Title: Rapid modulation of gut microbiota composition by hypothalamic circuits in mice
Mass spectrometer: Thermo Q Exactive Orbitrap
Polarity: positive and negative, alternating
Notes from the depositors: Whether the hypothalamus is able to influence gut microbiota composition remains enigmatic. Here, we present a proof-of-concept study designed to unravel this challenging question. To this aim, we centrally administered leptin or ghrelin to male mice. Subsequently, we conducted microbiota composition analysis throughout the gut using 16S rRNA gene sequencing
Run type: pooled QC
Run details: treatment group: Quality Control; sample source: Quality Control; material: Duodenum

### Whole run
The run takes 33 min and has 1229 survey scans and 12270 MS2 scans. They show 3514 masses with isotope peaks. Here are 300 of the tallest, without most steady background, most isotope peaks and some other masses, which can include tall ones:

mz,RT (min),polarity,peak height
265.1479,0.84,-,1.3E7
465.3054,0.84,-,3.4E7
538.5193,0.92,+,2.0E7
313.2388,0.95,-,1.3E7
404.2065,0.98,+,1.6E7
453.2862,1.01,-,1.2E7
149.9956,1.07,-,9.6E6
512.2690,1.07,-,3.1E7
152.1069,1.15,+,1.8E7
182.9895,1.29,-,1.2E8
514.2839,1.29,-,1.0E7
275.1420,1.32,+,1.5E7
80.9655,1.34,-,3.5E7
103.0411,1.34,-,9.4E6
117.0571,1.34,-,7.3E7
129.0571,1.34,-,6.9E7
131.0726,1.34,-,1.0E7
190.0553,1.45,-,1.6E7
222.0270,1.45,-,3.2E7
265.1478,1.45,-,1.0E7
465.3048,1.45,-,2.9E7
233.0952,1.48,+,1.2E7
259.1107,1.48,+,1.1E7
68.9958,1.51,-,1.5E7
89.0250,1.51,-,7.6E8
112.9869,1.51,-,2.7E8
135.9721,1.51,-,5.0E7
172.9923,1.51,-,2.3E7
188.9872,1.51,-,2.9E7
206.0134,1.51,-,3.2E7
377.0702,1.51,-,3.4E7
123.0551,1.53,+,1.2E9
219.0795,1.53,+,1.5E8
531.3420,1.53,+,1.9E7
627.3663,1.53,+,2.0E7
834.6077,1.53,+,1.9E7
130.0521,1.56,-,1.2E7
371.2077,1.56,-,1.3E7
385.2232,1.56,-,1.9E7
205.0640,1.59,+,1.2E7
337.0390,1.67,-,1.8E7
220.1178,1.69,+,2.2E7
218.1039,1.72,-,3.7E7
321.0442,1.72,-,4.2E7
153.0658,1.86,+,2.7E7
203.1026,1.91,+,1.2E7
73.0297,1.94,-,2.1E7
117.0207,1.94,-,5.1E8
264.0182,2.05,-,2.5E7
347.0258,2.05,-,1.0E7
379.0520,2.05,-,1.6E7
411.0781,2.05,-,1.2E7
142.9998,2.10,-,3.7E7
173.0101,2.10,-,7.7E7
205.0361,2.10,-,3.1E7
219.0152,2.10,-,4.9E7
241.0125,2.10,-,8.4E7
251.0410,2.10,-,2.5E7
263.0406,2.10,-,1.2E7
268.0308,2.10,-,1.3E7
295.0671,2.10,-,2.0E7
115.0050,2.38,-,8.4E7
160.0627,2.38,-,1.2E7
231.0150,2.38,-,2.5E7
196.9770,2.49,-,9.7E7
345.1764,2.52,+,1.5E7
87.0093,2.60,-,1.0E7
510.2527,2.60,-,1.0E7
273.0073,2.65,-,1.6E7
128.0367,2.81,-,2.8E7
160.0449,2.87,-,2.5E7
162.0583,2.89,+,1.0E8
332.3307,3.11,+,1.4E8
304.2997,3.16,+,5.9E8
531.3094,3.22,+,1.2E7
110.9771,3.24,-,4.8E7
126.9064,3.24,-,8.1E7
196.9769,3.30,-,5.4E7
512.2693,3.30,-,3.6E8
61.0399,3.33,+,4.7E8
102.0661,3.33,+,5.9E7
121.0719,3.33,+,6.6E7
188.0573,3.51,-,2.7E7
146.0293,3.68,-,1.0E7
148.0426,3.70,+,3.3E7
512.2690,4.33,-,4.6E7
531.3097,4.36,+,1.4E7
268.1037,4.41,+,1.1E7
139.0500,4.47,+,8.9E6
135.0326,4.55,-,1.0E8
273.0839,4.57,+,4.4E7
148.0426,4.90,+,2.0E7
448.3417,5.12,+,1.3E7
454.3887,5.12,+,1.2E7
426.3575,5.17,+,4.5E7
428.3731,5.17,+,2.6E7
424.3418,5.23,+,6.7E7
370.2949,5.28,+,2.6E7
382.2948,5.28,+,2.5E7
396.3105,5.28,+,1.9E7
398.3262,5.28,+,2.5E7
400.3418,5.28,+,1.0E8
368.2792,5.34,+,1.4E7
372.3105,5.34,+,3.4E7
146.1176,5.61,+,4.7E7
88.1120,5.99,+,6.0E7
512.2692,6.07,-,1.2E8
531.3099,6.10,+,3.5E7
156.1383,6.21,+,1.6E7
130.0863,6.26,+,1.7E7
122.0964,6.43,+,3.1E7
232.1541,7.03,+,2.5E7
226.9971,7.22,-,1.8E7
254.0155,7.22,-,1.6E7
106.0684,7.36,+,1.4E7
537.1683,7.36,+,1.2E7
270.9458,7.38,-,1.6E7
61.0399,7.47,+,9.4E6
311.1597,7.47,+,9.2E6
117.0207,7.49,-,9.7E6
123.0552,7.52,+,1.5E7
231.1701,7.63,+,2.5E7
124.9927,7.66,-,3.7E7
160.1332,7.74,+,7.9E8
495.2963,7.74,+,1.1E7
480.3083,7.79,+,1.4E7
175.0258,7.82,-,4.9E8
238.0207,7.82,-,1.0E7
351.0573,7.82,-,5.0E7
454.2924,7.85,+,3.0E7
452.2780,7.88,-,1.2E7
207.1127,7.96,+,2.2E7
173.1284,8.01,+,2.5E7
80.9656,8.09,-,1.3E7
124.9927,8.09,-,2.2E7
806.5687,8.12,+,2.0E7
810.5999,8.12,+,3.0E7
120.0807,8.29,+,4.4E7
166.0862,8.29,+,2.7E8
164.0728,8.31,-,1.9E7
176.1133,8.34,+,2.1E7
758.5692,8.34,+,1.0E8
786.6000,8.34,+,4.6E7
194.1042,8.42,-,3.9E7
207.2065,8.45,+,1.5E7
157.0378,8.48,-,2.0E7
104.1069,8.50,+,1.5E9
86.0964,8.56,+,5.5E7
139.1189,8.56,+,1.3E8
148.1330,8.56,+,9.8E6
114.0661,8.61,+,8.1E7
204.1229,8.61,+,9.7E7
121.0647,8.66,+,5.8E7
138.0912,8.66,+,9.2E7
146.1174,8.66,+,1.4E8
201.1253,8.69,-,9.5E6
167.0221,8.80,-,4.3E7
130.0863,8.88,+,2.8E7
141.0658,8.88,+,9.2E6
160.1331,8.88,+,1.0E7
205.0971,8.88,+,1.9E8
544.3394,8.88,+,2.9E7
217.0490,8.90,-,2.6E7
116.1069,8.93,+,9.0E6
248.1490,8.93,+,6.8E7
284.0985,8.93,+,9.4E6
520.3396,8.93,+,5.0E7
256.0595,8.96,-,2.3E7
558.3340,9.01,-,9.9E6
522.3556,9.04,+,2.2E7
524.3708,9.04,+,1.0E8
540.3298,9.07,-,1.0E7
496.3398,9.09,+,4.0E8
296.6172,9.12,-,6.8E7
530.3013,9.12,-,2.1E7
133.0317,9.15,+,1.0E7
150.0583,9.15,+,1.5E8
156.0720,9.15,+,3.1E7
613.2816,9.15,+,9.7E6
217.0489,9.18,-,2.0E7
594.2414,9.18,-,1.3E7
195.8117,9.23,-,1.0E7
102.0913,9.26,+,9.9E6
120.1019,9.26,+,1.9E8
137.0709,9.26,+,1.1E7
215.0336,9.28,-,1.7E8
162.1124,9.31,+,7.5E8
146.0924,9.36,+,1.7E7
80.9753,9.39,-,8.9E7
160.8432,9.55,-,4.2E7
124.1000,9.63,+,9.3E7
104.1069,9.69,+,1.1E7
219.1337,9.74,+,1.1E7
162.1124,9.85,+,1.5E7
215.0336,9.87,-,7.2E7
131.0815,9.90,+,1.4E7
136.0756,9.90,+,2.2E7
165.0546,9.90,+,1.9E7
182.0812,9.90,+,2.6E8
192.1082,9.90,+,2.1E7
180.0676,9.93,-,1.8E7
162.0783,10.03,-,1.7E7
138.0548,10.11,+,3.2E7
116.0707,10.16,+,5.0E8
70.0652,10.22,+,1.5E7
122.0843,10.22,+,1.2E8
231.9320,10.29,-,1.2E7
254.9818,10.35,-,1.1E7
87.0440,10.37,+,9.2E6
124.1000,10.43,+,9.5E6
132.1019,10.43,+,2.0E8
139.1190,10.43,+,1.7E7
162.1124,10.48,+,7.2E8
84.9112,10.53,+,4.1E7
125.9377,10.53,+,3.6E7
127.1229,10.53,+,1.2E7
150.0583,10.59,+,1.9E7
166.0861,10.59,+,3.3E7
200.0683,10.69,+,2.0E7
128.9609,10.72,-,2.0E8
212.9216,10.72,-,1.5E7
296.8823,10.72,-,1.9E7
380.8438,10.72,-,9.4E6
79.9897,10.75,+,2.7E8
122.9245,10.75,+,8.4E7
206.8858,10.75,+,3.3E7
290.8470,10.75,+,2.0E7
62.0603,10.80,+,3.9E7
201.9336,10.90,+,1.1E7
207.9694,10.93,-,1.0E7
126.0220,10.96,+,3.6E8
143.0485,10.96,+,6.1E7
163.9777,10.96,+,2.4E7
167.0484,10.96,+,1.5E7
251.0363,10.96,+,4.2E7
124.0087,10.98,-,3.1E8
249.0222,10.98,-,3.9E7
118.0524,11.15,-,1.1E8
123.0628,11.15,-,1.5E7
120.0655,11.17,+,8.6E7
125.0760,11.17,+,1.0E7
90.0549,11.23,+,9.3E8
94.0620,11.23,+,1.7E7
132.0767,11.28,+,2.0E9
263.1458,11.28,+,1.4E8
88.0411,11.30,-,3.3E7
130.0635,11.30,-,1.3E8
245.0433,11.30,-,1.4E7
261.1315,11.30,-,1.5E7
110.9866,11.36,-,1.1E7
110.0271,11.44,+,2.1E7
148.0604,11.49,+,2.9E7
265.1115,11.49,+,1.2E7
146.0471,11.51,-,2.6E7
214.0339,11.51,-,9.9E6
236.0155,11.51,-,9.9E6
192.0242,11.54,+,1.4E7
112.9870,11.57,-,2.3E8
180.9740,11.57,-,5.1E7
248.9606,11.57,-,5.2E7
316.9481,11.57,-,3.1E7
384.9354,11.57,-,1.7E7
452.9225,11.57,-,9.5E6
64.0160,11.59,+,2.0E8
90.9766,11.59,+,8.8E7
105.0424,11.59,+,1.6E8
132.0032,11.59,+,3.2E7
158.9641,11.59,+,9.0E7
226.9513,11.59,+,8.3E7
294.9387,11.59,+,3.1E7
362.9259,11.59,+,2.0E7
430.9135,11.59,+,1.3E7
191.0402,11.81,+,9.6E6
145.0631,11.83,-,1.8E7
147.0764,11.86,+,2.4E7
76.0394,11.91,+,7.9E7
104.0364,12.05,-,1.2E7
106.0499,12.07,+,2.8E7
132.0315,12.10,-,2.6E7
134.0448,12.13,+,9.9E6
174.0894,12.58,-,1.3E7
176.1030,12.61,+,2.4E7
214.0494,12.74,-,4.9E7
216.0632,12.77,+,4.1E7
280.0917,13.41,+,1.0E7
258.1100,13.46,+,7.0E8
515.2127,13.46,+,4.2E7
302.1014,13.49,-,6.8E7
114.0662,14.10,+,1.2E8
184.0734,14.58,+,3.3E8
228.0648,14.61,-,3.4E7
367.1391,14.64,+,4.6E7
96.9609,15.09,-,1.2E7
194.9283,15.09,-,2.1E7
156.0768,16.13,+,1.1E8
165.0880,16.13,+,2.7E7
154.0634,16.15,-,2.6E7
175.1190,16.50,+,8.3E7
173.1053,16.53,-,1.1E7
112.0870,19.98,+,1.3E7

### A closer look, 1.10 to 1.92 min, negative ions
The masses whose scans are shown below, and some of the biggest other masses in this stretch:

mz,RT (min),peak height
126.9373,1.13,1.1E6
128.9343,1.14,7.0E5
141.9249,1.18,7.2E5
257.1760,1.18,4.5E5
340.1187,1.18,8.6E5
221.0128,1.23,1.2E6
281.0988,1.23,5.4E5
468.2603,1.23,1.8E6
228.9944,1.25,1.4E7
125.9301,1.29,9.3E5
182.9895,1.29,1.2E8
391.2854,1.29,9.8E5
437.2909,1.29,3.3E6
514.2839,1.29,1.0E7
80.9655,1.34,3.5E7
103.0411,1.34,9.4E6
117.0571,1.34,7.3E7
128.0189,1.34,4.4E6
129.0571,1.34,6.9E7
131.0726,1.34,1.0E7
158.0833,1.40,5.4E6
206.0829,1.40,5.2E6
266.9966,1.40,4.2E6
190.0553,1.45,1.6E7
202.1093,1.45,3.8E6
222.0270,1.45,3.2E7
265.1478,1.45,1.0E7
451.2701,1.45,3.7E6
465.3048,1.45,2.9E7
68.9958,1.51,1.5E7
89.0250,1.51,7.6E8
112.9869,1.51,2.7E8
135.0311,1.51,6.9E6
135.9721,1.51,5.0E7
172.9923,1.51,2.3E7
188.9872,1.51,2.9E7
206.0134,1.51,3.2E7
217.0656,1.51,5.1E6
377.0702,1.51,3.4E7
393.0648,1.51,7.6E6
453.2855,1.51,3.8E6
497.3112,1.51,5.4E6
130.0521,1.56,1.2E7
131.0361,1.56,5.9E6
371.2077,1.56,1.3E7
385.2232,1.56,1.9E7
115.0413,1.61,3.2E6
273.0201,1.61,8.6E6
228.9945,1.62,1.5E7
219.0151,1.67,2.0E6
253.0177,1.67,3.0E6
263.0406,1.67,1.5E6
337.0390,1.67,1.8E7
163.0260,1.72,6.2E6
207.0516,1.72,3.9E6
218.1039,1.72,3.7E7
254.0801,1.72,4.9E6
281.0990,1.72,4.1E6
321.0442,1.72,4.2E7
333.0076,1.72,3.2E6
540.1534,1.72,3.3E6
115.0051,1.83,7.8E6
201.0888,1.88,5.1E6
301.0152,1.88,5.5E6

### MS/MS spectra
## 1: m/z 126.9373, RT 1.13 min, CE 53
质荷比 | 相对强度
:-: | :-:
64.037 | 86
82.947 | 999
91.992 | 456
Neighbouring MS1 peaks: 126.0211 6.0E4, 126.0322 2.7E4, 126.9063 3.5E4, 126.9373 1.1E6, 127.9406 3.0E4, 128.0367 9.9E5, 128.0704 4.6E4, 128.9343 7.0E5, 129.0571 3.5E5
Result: Reads as inorganic or metal-containing ion. This scan alone may not settle the call. Estimated probability 0.78.

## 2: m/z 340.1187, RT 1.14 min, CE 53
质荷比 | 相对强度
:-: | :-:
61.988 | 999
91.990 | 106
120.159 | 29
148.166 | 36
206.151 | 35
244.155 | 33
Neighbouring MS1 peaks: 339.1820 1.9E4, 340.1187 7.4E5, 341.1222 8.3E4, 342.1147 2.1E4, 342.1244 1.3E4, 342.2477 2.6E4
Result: Ranked ion formulas (unconfirmed): C19H18NO5-, score 0.85.

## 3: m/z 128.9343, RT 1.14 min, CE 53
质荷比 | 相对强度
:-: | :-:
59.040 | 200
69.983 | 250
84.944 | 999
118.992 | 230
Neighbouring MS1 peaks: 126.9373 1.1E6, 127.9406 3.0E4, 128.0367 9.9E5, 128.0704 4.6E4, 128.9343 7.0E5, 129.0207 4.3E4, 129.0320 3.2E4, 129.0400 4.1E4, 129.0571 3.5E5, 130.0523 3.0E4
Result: Reads as inorganic or metal-containing ion. Estimated probability 0.65.

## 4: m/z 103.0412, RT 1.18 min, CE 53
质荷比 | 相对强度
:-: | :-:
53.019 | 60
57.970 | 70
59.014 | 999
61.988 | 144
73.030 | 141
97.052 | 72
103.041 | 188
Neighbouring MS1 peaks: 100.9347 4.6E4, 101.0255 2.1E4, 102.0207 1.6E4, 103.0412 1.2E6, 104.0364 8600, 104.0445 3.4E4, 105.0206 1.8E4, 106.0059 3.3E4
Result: Precursor loses CH2O to 73.030. Low-mass fragments fit 73.030 C3H5O2-, 59.014 C2H3O2-.

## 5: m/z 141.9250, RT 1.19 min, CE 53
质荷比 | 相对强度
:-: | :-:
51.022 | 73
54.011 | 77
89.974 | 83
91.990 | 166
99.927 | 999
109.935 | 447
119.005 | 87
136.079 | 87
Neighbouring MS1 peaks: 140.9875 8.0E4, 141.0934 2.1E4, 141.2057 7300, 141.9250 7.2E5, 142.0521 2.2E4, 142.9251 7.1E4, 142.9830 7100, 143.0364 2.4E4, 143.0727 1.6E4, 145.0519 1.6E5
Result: Reads as inorganic or metal-containing ion. This scan alone may not settle the call. Estimated probability 0.78.

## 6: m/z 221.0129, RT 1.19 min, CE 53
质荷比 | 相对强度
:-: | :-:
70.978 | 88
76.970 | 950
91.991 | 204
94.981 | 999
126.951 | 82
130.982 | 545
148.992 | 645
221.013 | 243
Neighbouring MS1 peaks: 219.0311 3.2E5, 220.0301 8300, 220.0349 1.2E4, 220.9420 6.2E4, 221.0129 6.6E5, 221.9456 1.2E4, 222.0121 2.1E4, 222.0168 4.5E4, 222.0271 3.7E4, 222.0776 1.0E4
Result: Reads as inorganic or metal-containing ion. Estimated probability 0.80.

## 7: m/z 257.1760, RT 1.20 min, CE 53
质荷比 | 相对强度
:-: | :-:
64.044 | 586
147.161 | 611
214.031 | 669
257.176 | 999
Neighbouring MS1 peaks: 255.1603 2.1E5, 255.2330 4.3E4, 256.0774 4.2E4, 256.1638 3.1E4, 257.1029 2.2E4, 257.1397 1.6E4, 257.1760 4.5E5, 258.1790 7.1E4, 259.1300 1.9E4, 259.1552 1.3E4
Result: Tentative composition C14H25O4-.

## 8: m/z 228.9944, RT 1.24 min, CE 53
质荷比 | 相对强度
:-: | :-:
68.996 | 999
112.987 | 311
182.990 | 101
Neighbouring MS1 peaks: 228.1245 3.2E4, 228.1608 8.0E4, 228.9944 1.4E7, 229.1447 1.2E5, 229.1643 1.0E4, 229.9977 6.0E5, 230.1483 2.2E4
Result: The ion is C4H3F6O4-. Estimated probability 0.99. Class: Organooxygen compounds.
Fragment ions: 68.996 CF3- loss of C3H3F3O4 | 182.990 C3HF6O2- loss of CH2O2

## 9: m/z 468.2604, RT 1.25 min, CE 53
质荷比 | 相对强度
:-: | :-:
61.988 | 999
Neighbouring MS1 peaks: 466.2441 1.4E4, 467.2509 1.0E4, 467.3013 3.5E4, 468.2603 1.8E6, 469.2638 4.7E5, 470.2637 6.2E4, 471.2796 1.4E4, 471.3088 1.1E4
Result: Tentative composition C24H38NO8-. Estimated probability 0.67.

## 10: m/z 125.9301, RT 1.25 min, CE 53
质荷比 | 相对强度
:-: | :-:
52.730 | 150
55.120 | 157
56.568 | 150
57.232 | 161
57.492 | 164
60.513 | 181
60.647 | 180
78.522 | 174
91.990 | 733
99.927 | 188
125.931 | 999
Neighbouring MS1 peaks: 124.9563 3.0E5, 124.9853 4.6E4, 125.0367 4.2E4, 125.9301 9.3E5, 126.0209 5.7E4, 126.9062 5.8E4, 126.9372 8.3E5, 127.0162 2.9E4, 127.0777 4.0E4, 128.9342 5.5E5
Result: Reads as inorganic or metal-containing ion. This scan alone may not settle the call. Estimated probability 0.78.

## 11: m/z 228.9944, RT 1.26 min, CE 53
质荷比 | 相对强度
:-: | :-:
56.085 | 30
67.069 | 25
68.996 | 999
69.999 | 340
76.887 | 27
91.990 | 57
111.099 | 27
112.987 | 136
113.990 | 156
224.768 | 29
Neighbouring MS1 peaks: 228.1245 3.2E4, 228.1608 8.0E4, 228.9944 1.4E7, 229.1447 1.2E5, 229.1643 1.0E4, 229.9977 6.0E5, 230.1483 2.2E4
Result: The ion is C4H3F6O4-. Estimated probability 0.97. Class: Organooxygen compounds. This scan alone may not settle the call.
Fragment ions: 68.996 CF3- loss of C3H3F3O4

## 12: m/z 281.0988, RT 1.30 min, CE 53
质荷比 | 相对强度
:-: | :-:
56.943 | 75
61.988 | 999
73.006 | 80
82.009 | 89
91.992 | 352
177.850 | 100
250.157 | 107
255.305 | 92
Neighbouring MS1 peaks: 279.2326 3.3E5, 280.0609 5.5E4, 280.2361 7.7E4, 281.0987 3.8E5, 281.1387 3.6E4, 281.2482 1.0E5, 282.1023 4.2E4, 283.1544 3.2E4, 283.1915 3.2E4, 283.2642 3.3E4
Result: The ion is C9H17N2O8-. This scan alone may not settle the call. Estimated probability 0.94.

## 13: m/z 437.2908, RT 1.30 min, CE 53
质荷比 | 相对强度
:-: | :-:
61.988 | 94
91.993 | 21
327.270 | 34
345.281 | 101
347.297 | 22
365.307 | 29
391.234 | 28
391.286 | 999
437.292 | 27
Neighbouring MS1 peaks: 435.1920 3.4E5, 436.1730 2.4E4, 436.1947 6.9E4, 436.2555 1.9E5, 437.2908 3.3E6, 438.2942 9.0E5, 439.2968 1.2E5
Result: [M+HCOO]- of Deoxycholic acid (C24H40O4); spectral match. OC(=O)CCC(C)C1CCC2C3CCC4CC(O)CCC4(C)C3CC(O)C12C Alternative with the same formula: Isodeoxycholic acid (CC(CCC(=O)O)C1CCC2C3C(O)CC4CCCCC4(C)C3CC(O)C12C). Belongs to Lipids and lipid-like molecules > Steroids and steroid derivatives.
Fragment ions: 327.270 C23H35O- loss of C2H6O5 | 345.281 C23H37O2- loss of C2H4O4 | 347.297 C23H39O2- loss of C2H2O4 | 391.286 C24H39O4- loss of CH2O2 | 437.292 C25H41O6- (precursor)

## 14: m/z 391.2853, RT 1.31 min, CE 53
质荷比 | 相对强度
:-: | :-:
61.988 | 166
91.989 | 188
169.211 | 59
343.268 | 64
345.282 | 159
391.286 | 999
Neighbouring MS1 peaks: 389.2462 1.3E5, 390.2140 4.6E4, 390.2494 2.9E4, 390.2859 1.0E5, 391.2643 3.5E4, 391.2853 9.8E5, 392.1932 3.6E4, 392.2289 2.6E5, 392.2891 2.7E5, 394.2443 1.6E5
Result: Elutes with scan 13, and the two masses fit one molecule, C24H40O4, as [M+HCOO]- there and [M-H]- here. The ion is then C24H39O4-.

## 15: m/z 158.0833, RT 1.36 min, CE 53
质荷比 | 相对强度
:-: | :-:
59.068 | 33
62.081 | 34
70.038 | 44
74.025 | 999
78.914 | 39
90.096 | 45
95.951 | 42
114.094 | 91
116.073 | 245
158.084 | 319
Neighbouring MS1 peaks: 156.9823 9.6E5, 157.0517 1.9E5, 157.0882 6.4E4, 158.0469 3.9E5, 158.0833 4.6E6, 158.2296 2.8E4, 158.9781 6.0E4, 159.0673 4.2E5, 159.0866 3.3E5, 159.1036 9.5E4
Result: Precursor loses C2H2O to 116.073. Low-mass fragments fit 74.025 C2H4NO2-. Often a marker: 74.025 (glycinate); isomers are possible.

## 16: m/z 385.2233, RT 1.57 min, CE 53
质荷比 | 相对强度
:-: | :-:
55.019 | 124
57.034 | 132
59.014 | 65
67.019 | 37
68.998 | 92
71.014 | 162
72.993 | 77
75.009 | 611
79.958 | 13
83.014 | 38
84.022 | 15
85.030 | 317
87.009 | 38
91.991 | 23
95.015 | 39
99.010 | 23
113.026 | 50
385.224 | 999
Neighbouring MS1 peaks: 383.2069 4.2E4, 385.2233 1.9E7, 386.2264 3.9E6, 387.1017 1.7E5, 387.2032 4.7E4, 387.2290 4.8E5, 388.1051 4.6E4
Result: Tentative composition C20H33O7-. Estimated probability 0.67.
Fragment ions: 55.019 C3H3O- | 57.034 C3H5O- | 59.014 C2H3O2- | 67.019 C4H3O- | 68.998 C3HO2- | 71.014 C3H3O2- | 72.993 C2HO3- | 75.009 C2H3O3- | 83.014 C4H3O2- | 85.030 C4H5O2- | 87.009 C3H3O3- | 95.015 C5H3O2- | 385.224 C20H33O7- (precursor)

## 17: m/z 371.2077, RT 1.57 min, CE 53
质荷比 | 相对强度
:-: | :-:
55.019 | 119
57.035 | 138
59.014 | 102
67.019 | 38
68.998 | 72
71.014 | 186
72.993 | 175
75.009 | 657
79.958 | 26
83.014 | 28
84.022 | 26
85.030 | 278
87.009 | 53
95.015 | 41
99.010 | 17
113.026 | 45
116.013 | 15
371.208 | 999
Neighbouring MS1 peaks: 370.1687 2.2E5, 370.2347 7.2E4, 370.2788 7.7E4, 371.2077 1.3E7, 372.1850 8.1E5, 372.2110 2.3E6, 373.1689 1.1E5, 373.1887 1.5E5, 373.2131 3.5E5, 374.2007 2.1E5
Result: Tentative composition C19H31O7-. Estimated probability 0.70.
Fragment ions: 55.019 C3H3O- | 57.035 C3H5O- | 59.014 C2H3O2- | 67.019 C4H3O- | 68.998 C3HO2- | 71.014 C3H3O2- | 72.993 C2HO3- | 75.009 C2H3O3- | 83.014 C4H3O2- | 85.030 C4H5O2- | 87.009 C3H3O3- | 95.015 C5H3O2- | 371.208 C19H31O7- (precursor)

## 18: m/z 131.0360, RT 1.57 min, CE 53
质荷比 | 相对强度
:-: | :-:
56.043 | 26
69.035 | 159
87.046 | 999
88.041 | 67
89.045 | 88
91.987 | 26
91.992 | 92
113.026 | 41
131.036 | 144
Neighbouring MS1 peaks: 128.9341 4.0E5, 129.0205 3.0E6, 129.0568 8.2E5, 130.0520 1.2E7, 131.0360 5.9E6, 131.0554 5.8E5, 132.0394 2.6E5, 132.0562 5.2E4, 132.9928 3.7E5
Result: Precursor loses CO2 to 87.046. Low-mass fragments fit 69.035 C4H5O-.

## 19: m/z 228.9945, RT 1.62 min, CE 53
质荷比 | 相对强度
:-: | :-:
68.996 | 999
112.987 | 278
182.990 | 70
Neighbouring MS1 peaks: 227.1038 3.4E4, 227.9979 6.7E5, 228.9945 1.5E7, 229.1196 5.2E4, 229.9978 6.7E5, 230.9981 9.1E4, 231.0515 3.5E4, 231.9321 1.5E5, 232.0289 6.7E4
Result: Tentative composition C4H3F6O4-. Estimated probability 0.84.
Fragment ions: 68.996 CF3- loss of C3H3F3O4 | 182.990 C3HF6O2- loss of CH2O2

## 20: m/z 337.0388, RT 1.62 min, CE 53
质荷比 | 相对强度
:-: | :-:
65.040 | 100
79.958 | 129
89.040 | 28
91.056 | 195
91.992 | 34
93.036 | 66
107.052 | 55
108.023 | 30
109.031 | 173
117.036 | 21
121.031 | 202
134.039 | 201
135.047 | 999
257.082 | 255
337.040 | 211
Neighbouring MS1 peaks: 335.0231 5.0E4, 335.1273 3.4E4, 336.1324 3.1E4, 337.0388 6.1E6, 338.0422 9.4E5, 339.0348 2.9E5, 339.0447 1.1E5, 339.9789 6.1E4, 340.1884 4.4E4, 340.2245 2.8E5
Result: Likely formula C15H14O7S ([M-H]-, ion C15H13O7S-).

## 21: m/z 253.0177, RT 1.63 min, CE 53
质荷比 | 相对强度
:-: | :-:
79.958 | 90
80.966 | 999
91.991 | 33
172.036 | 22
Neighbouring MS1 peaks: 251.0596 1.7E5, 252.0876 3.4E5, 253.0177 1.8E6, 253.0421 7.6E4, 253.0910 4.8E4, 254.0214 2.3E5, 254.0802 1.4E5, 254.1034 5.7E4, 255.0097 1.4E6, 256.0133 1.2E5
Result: [M-H]- of C11H10O5S; best candidate, uncertain: menadione sulfonic acid, CC1(S(=O)(=O)O)CC(=O)c2ccccc2C1=O. Estimated probability 0.67. Class: Naphthalenes.
Fragment ions: 80.966 HO3S- loss of C11H8O2
Ranked candidates for C11H10O5S [M-H]-: 0.67 menadione sulfonic acid, CC1(S(=O)(=O)O)CC(=O)c2ccccc2C1=O | 0.03 (2-methyl-1,4-dioxo-3H-naphthalen-2-yl) hydrogen sulfite, CC1(OS(=O)O)CC(=O)c2ccccc2C1=O | 0.30 something else

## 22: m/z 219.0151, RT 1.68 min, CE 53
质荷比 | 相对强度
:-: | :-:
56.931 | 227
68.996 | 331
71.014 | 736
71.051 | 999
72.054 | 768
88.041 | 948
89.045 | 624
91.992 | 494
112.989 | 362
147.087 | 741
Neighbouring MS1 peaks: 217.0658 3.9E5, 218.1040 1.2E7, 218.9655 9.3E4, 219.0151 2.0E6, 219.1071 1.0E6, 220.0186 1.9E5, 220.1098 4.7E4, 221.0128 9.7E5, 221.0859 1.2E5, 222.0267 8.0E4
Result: Tentative composition C7H7O8-. Another ion of the same compound would help confirm this. Some main peaks are unassigned, so the spectrum may be mixed.

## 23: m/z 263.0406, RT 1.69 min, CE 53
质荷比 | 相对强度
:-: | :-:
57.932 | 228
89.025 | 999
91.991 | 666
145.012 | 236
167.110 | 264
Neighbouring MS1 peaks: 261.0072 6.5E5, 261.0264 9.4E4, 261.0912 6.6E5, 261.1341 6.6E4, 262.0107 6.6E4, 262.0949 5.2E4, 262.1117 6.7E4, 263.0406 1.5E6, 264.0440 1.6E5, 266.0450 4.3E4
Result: Tentative composition C9H11O9-. This scan alone may not settle the call. Estimated probability 0.69.
Fragment ions: 89.025 C3H5O3- loss of C6H6O6

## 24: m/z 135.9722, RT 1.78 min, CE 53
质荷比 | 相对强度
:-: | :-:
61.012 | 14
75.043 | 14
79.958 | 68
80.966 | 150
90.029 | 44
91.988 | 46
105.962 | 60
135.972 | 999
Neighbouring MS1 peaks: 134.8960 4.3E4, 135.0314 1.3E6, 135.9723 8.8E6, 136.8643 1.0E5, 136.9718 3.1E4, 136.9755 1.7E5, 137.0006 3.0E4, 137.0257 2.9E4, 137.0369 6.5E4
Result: Reads as inorganic or metal-containing ion. This scan alone may not settle the call. Estimated probability 0.78.

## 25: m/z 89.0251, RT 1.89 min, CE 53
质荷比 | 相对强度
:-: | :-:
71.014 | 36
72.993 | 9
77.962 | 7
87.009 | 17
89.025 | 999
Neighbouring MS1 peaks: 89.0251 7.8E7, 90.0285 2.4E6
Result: Likely formula C3H6O3 ([M-H]-, ion C3H5O3-). Estimated probability 0.83.
Fragment ions: 71.014 C3H3O2- loss of H2O | 72.993 C2HO3- loss of CH4 | 89.025 C3H5O3- (precursor)
Ranked candidates for C3H6O3 [M-H]-: 0.24 Lactic acid, CC(O)C(=O)O | 0.08 1,1-dihydroxypropan-2-one, CC(=O)C(O)O | 0.06 Dihydroxyacetone, O=C(CO)CO | 0.05 prop-2-ene-1,1,2-triol, C=C(O)C(O)O | 0.04 3,3-dihydroxypropanal, O=CCC(O)O | 0.53 something else

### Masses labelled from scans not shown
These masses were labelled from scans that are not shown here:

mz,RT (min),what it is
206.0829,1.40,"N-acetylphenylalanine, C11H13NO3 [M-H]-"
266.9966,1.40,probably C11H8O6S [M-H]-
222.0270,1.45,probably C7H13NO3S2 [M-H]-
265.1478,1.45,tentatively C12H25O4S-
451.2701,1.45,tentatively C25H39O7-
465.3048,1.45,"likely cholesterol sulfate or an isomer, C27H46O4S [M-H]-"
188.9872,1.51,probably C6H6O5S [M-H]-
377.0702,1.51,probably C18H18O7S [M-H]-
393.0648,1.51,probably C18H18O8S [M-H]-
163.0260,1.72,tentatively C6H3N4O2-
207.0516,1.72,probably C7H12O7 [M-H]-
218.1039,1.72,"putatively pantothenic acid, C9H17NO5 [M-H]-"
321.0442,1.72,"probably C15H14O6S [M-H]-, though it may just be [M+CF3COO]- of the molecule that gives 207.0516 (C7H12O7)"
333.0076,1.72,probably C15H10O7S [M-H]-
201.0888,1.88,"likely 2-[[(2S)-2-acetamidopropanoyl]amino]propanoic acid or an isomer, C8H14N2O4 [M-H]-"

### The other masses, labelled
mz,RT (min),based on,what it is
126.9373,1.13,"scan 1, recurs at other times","probably an inorganic or metal-containing ion (perhaps background, or a peak's tail)"
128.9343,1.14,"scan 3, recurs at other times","probably an inorganic or metal-containing ion (perhaps background, or a peak's tail)"
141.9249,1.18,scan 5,probably an inorganic or metal-containing ion
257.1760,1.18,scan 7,tentatively C14H25O4-
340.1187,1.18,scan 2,unknown
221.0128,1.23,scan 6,probably an inorganic or metal-containing ion
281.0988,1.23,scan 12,probably C9H17N2O8-
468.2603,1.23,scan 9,tentatively C24H38NO8-
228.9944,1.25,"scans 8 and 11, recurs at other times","C4H3F6O4- (perhaps background, or a peak's tail)"
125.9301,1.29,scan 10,probably an inorganic or metal-containing ion
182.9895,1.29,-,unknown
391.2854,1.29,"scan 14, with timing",probably [M-H]- of the molecule that gives 437.2909 (putatively Deoxycholic acid or an isomer)
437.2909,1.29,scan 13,"putatively Deoxycholic acid or an isomer, C24H40O4 [M+HCOO]-"
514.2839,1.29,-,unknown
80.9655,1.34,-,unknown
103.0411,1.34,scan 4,unknown
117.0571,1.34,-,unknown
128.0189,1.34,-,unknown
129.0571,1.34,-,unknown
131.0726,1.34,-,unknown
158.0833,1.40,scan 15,unknown
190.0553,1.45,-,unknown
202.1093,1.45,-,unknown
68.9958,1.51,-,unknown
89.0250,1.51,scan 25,probably C3H6O3 [M-H]-
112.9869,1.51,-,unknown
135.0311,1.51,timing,probably [M+HCOO]- of the molecule that gives 89.0250 (C3H6O3)
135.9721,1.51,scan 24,probably an inorganic or metal-containing ion
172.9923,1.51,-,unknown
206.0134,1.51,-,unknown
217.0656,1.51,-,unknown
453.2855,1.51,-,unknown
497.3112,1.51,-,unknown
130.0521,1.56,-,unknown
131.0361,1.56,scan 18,unknown
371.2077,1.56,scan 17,tentatively C19H31O7-
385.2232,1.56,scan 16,tentatively C20H33O7-
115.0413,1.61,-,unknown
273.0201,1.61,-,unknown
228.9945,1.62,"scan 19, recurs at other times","tentatively C4H3F6O4- (perhaps background, or a peak's tail)"
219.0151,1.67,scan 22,tentatively C7H7O8- (the spectrum may be mixed)
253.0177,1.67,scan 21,"tentatively menadione sulfonic acid, C11H10O5S [M-H]-"
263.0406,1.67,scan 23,tentatively C9H11O9-
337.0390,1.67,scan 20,probably C15H14O7S [M-H]-
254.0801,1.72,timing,probably [M+Cl]- of the molecule that gives 218.1039 (putatively pantothenic acid)
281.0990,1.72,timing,probably [M+NO3]- of the molecule that gives 218.1039 (putatively pantothenic acid)
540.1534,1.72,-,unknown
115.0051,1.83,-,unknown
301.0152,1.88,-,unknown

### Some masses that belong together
- At 1.29 min, 2 masses probably come from one molecule, putatively Deoxycholic acid or an isomer (C24H40O4): 437.2909 [M+HCOO]- and 391.2854 [M-H]-.
- At 1.51 min, 2 masses probably come from one molecule, C3H6O3: 89.0250 [M-H]- and 135.0311 [M+HCOO]-.
- At 1.72 min, 3 masses probably come from one molecule, putatively pantothenic acid (C9H17NO5): 218.1039 [M-H]-, 254.0801 [M+Cl]- and 281.0990 [M+NO3]-.